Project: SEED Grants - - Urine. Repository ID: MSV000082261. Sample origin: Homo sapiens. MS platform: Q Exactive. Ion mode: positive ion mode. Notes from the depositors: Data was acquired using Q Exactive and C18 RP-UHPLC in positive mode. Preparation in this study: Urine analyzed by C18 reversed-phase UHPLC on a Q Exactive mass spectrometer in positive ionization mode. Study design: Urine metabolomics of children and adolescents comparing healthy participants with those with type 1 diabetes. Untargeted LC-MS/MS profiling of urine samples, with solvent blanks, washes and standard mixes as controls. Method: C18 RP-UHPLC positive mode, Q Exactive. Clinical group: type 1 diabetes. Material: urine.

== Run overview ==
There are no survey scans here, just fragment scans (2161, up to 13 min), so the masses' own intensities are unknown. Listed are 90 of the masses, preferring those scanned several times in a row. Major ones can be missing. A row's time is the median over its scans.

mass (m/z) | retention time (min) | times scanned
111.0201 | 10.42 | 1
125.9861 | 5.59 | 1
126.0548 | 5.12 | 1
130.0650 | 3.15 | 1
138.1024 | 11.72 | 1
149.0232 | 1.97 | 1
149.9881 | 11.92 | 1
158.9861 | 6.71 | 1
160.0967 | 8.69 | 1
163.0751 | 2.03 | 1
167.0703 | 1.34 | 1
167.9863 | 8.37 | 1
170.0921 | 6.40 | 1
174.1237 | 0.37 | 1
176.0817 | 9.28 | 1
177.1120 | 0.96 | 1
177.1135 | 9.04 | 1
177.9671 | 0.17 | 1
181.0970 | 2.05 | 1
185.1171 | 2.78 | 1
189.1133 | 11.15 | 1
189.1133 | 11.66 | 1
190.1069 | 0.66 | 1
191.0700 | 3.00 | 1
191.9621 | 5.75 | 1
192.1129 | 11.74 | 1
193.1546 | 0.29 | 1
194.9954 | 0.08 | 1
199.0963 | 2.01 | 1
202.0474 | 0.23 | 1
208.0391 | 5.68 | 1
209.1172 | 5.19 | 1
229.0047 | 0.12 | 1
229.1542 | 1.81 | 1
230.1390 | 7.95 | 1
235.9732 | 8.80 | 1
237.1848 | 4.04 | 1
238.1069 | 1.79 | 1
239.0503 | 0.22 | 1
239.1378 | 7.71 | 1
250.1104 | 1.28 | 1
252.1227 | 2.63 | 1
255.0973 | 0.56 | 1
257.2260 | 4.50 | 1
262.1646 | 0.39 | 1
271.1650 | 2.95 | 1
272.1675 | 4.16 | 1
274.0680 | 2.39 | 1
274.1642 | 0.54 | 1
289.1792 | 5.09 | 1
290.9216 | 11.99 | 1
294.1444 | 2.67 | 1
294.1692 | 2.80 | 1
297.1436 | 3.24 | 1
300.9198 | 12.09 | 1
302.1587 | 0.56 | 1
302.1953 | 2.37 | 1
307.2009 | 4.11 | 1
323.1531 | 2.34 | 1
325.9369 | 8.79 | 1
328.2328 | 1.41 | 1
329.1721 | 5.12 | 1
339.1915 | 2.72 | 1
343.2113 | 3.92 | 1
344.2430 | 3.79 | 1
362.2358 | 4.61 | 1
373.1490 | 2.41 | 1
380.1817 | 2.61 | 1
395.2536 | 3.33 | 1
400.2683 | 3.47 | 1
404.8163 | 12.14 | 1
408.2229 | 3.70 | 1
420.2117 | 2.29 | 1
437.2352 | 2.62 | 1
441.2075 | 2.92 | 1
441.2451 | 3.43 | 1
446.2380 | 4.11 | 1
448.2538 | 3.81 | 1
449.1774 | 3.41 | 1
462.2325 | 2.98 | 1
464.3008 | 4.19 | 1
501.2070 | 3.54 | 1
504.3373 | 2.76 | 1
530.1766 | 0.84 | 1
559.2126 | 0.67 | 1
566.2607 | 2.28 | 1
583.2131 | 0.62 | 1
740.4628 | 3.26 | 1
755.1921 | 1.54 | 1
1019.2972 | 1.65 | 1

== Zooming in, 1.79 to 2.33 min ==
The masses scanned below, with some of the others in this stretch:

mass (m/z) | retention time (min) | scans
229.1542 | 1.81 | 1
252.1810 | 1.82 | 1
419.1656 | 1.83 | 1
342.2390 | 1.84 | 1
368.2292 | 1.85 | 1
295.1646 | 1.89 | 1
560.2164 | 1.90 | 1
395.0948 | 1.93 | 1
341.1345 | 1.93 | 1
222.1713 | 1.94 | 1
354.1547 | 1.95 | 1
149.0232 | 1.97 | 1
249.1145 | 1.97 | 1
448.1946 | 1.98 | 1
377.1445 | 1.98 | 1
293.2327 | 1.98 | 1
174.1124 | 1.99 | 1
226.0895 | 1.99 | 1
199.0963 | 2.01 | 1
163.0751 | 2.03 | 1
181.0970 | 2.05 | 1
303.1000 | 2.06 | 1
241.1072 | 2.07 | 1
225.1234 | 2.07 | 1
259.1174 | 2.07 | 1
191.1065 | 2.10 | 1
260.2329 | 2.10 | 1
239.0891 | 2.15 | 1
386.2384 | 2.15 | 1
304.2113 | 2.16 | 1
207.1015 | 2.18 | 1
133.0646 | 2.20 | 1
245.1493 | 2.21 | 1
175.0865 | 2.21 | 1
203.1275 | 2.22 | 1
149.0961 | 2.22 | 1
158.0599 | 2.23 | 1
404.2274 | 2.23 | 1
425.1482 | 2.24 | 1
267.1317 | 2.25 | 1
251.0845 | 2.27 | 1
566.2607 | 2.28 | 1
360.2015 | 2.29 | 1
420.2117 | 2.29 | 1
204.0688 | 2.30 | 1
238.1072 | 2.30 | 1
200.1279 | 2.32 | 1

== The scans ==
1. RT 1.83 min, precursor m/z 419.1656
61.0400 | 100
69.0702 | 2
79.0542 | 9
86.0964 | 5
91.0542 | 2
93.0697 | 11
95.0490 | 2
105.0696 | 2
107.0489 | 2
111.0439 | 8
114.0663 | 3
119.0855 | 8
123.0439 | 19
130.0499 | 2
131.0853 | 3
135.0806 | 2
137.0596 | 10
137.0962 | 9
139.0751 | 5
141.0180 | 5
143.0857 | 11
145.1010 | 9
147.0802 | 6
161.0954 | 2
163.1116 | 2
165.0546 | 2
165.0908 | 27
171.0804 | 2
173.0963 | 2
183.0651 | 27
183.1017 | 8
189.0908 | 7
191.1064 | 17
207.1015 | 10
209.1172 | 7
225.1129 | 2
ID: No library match. Tentative formulas, best first: C17H27N2O10+, score 0.85. Top candidate: [M+H]+ of C17H26N2O10. Under C17H27N2O10+: fragment formulas: 183.0651 C9H11O4+, 165.0908 C10H13O2+.

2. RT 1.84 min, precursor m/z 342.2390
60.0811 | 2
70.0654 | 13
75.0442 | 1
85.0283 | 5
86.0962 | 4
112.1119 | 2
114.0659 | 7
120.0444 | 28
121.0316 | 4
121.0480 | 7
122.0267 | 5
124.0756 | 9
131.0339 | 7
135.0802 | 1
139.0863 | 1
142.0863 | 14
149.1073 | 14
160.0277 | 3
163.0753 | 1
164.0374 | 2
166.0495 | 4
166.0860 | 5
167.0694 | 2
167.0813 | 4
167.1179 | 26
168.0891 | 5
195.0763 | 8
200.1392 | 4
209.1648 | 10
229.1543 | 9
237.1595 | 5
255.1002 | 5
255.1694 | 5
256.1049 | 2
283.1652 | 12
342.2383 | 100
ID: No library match. Formula: undetermined. Losses from the precursor: C3H9N to 283.1652. Small ions: 167.1179 C9H15N2O+, 149.1073 C9H13N2+, 142.0863 C7H12NO2+, 124.0756 C7H10NO+, 70.0654 C4H8N+. Commonly read as 70.0654 (proline immonium), though other structures fit.

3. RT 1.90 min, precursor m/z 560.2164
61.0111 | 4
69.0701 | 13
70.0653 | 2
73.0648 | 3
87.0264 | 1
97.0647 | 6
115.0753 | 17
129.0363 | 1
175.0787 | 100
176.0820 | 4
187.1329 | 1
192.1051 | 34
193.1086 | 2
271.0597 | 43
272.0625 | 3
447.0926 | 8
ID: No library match. Tentative formulas, best first: C25H38NO11S+, score 0.19. Small ions: 115.0753 C6H11O2+, 97.0647 C6H9O+, 69.0701 C5H9+.

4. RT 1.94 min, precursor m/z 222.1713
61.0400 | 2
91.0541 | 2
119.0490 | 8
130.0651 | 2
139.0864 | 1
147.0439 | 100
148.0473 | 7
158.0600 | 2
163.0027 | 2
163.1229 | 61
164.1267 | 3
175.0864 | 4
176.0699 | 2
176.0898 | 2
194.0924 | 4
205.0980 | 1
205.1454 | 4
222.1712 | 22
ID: Ion formula probably C11H20N5+. This spectrum alone may not be enough to confirm it. Some main peaks are unassigned, so the spectrum may be mixed.

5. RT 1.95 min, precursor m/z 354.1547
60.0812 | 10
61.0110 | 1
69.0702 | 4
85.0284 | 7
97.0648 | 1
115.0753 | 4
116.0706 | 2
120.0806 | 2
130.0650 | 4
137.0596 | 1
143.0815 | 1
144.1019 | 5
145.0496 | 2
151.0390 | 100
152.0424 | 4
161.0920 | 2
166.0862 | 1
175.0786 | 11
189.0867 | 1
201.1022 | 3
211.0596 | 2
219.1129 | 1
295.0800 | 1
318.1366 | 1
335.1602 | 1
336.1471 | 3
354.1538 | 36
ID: Assigned ions: 151.0390 C8H7O3+, 60.0812 C3H10N+. C17H24NO7+; most likely C17H23NO7 as [M+H]+. No structure assigned.
Candidates for C17H23NO7 [M+H]+, with the chance of each:
COc1cc(C(=O)CC(=O)OC(CC(=O)[O-])C[N+](C)(C)C)ccc1O (in silico): 19%
not listed: 81%

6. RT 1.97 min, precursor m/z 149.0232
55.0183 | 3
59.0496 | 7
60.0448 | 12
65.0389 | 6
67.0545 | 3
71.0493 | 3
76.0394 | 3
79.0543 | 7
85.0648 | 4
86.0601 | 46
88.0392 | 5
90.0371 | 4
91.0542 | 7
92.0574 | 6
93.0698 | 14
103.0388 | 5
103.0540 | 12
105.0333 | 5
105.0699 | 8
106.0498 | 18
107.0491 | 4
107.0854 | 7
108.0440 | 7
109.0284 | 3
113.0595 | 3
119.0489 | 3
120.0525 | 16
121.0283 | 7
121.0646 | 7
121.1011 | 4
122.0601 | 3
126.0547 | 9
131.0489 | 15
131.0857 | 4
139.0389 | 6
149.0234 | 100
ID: Ion formula probably C8H5O3+.

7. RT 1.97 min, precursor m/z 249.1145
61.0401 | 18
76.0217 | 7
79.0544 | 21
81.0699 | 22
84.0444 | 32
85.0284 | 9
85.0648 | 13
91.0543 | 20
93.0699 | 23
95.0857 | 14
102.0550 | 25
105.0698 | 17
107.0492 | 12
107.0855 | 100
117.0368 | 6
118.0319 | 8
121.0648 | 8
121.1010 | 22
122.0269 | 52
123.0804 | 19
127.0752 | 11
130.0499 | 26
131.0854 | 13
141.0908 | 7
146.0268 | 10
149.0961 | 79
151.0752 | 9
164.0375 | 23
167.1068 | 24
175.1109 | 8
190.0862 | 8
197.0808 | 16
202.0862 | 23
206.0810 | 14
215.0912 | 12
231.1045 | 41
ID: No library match. Formula: undetermined. Losses from the precursor: H2O to 231.1045. Small ions: 121.1010 C9H13+, 107.0855 C8H11+, 93.0699 C7H9+, 81.0699 C6H9+, 79.0544 C6H7+.

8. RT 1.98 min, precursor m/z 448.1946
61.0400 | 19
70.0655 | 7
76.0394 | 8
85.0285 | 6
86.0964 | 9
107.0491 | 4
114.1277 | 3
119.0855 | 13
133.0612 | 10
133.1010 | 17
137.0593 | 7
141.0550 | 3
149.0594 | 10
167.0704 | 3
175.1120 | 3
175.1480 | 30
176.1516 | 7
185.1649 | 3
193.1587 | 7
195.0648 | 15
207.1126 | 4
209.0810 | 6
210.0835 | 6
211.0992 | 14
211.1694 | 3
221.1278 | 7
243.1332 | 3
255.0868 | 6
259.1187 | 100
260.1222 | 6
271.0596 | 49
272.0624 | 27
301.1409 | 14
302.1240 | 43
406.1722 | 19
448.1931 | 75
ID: Assigned ions: 406.1722 C18H24N5O6+, 302.1240 C14H16N5O3+, 272.0624 C8H10N5O6+, 259.1187 C13H15N4O2+, 175.1480 C13H19+, 133.1010 C10H13+. Ion formula probably C19H26N7O6+.
Candidates for C19H25N7O6 [M+H]+, with the chance of each:
NC1=NC2NCC(CNc3ccc(C(=O)NC(CCC(=O)O)C(=O)O)cc3)NC2C(=O)N1: 20%
not listed: 80%

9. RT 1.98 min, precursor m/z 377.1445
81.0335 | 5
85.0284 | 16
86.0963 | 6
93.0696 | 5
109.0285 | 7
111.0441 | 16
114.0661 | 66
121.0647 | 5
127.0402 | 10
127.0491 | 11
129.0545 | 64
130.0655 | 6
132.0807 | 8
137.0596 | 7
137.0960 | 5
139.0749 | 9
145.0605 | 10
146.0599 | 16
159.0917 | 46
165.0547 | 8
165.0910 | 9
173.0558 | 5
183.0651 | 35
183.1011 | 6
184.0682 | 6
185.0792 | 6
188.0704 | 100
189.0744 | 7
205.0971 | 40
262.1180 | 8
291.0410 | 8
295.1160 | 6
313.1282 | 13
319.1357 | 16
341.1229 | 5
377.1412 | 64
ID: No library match. Formula: undetermined. Losses from the precursor: CH2O2 + H2O to 313.1282. Small ions: 159.0917 C10H11N2+, 129.0545 C6H9O3+, 114.0661 C4H8N3O+, 111.0441 C6H7O2+, 85.0284 C4H5O2+. Commonly read as 159.0917 (tryptophan immonium), though other structures fit.

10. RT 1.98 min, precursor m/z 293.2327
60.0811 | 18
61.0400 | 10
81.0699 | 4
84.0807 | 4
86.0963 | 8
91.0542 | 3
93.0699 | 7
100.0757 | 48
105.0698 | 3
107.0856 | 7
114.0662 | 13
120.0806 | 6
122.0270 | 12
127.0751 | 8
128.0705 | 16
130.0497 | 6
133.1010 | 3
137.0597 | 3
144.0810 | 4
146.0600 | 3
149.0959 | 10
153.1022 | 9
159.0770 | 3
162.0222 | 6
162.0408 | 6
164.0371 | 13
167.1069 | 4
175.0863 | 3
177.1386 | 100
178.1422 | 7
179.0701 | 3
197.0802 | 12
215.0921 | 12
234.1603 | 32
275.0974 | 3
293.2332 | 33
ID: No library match. Formula: undetermined. Losses from the precursor: C3H9N to 234.1603. Small ions: 153.1022 C8H13N2O+, 114.0662 C4H8N3O+, 100.0757 C5H10NO+, 86.0963 C5H12N+, 60.0811 C3H10N+.

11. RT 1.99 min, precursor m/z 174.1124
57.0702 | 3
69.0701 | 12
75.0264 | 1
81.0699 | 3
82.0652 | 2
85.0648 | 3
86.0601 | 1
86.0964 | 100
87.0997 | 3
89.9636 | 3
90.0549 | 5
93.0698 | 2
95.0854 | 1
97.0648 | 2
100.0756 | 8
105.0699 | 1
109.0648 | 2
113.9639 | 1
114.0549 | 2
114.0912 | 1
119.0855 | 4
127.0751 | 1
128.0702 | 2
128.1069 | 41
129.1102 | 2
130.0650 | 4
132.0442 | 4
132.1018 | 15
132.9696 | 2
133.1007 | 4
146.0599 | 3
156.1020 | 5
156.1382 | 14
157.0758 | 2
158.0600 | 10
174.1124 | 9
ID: Fragment formulas: 132.1018 C6H14NO2+, 128.1069 C7H14NO+, 86.0964 C5H12N+, 69.0701 C5H9+. [M+H]+ of C8H15NO3; a weak lead is N-acetyl-l-leucine, CC(=O)NC(CC(C)C)C(=O)O or something close to it. Class: Carboxylic acids and derivatives.

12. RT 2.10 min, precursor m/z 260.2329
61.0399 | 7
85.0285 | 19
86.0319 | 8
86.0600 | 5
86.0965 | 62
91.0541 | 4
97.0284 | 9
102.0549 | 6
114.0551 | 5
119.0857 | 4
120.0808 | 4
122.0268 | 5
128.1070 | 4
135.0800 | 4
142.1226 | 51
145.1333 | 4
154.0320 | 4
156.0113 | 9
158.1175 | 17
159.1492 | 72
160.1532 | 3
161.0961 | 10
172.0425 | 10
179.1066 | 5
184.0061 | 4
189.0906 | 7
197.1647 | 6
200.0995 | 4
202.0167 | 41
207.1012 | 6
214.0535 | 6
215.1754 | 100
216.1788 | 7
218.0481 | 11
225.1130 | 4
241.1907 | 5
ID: Assigned product ions: 215.1754 C11H23N2O2+, 159.1492 C8H19N2O+, 158.1175 C8H16NO2+, 142.1226 C8H16NO+, 86.0965 C5H12N+, 85.0285 C4H5O2+. C13H30N3O2+; most likely C13H26N2O2 as [M+NH4]+. No structure assigned.

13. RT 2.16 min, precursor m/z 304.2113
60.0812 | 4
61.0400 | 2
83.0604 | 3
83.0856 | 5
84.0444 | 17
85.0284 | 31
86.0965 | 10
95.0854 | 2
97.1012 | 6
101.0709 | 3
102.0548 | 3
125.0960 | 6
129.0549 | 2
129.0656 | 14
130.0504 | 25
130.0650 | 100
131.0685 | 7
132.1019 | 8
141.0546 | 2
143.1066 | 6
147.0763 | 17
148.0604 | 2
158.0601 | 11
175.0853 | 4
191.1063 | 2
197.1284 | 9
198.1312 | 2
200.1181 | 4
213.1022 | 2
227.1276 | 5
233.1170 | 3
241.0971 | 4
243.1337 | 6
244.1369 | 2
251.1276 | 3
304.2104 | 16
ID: Fragment formulas: 132.1019 C6H14NO2+, 130.0650 C9H8N+, 130.0504 C5H8NO3+, 86.0965 C5H12N+, 85.0284 C4H5O2+, 84.0444 C4H6NO+. Likely the lipid CAR 8:0;O (C15H29NO5, [M+H]+).

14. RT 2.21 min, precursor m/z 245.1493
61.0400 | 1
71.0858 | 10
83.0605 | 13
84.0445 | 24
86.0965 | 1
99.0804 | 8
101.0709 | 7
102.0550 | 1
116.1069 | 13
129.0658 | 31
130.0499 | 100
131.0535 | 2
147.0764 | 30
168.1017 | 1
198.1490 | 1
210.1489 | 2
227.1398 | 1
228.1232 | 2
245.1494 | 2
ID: Fragment formulas: 130.0499 C5H8NO3+, 129.0658 C5H9N2O2+. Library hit: CCCCCC(=O)NC(CCC(N)=O)C(=O)O; C11H20N2O4; [M+H]+.

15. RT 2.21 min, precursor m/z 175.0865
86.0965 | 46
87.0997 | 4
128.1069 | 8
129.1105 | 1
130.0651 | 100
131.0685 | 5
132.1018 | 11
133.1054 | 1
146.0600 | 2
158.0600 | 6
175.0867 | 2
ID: Fragments: 158.0600 C10H8NO+, 130.0651 C9H8N+. [M+H]+ of C10H10N2O; best candidate, uncertain: indole-3-acetamide, NC(=O)Cc1c[nH]c2ccccc12. Class: Indoles and derivatives.
Candidates for C10H10N2O [M+H]+, with the chance of each:
indole-3-acetamide, NC(=O)Cc1c[nH]c2ccccc12: 65%
N-(1H-indol-3-ylmethyl)formamide, O=CNCc1c[nH]c2ccccc12: 6%
not listed: 29%

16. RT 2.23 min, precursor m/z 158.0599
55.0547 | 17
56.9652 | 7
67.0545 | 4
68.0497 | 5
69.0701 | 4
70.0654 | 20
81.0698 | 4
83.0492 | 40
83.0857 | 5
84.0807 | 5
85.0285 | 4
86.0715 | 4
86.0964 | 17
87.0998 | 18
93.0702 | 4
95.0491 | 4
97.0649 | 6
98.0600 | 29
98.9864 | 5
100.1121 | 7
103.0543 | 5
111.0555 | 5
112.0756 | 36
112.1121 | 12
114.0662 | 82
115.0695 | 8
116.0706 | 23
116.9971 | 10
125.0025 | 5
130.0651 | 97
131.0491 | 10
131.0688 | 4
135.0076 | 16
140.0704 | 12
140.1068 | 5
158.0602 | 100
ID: Elutes with scan 15, and together they fit one molecule, C10H10N2O, as [M+H]+ there and [M+H-NH3]+ here. That would make the ion C10H8NO+.

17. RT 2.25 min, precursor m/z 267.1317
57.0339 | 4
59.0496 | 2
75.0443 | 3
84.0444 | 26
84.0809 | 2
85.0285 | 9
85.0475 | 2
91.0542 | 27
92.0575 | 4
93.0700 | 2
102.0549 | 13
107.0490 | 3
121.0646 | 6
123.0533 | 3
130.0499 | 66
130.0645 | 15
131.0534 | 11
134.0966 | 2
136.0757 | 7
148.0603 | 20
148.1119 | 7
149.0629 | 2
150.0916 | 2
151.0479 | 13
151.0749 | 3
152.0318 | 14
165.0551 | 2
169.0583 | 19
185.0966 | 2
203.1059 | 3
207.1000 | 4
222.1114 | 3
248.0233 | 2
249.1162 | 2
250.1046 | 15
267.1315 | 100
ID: Comes out with scan 14, and the two masses fit one molecule, C11H20N2O4, as [M+H]+ there and [M+Na]+ here. That would make the ion C11H20N2NaO4+.
Candidates for C11H20N2O4 [M+Na]+, with the chance of each:
hexanoylglutamine, CCCCCC(=O)NC(CCC(N)=O)C(=O)O: 11%
isocaproylglutamine, CC(C)CCC(=O)NC(CCC(N)=O)C(=O)O: 5%
not listed: 84%

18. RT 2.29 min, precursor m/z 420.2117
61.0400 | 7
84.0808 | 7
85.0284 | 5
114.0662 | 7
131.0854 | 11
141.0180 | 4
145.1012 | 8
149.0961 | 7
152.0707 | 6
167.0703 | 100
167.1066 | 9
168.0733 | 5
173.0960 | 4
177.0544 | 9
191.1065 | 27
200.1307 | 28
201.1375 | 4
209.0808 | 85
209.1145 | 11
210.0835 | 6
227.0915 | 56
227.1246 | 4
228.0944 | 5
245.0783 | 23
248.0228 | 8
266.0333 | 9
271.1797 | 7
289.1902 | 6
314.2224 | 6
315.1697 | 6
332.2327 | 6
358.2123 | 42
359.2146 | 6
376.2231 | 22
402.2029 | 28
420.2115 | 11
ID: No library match. Tentative formulas, best first: C17H36NNaO7P+, score 0.81; C21H30N3O6+, score 0.12. Top candidate: [M+Na]+ of C17H36NO7P. Under C17H36NNaO7P+: fragment formulas: 358.2123 C16H34NNaO4P+, 209.0808 C11H13O4+, 167.0703 C9H11O3+. Losses from the precursor: CO2 to 376.2231.

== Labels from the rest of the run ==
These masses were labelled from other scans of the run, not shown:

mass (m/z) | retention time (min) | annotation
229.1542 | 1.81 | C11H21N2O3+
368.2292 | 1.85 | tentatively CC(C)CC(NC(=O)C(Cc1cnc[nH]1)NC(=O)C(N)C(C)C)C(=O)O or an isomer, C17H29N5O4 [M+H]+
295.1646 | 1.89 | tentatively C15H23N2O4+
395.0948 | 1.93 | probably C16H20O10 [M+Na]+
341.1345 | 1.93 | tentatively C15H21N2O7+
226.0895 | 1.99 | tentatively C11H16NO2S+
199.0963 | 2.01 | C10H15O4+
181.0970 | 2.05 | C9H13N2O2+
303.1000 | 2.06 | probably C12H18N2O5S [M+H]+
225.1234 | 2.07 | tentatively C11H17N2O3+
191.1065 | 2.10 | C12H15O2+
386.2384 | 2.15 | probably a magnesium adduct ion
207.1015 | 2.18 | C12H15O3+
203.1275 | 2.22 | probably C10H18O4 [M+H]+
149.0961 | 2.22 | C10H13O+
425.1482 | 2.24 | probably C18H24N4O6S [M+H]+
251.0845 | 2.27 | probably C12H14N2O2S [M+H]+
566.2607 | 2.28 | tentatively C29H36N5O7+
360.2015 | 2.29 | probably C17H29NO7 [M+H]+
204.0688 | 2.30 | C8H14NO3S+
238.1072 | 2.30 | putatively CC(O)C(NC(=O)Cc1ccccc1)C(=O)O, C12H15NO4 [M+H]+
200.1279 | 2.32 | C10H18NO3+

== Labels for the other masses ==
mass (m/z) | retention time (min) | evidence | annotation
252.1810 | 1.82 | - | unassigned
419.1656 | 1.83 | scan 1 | unassigned
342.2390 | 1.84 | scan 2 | unassigned
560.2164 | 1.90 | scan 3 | unassigned
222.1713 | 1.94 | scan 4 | tentatively C11H20N5+ (the spectrum may be mixed)
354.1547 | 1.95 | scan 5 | probably C17H23NO7 [M+H]+
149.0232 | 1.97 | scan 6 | tentatively C8H5O3+
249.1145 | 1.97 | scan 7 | unassigned
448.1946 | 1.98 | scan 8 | tentatively C19H26N7O6+
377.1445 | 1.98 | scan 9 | unassigned
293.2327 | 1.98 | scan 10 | unassigned
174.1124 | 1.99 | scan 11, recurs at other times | tentatively N-acetyl-l-leucine or an isomer, C8H15NO3 [M+H]+ (perhaps background, or a peak's tail)
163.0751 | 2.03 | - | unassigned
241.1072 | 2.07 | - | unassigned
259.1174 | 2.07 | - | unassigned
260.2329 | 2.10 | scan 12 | probably C13H26N2O2 [M+NH4]+
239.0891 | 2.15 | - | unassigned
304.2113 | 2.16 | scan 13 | likely CAR 8:0;O, C15H29NO5 [M+H]+
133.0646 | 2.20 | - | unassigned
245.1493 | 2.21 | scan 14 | putatively CCCCCC(=O)NC(CCC(N)=O)C(=O)O, C11H20N2O4 [M+H]+
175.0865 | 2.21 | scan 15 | tentatively indole-3-acetamide, C10H10N2O [M+H]+
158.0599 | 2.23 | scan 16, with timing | probably [M+H-NH3]+ of the molecule that gives 175.0865 (tentatively indole-3-acetamide)
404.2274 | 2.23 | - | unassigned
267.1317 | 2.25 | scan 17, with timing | probably [M+Na]+ of the molecule that gives 245.1493 (putatively CCCCCC(=O)NC(CCC(N)=O)C(=O)O)
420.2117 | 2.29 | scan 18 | unassigned

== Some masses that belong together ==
- At 2.21 min, 2 masses probably come from one molecule, putatively CCCCCC(=O)NC(CCC(N)=O)C(=O)O (C11H20N2O4): 245.1493 [M+H]+ and 267.1317 [M+Na]+.
- At 2.21 min, 2 masses probably come from one molecule, tentatively indole-3-acetamide (C10H10N2O): 175.0865 [M+H]+ and 158.0599 [M+H-NH3]+.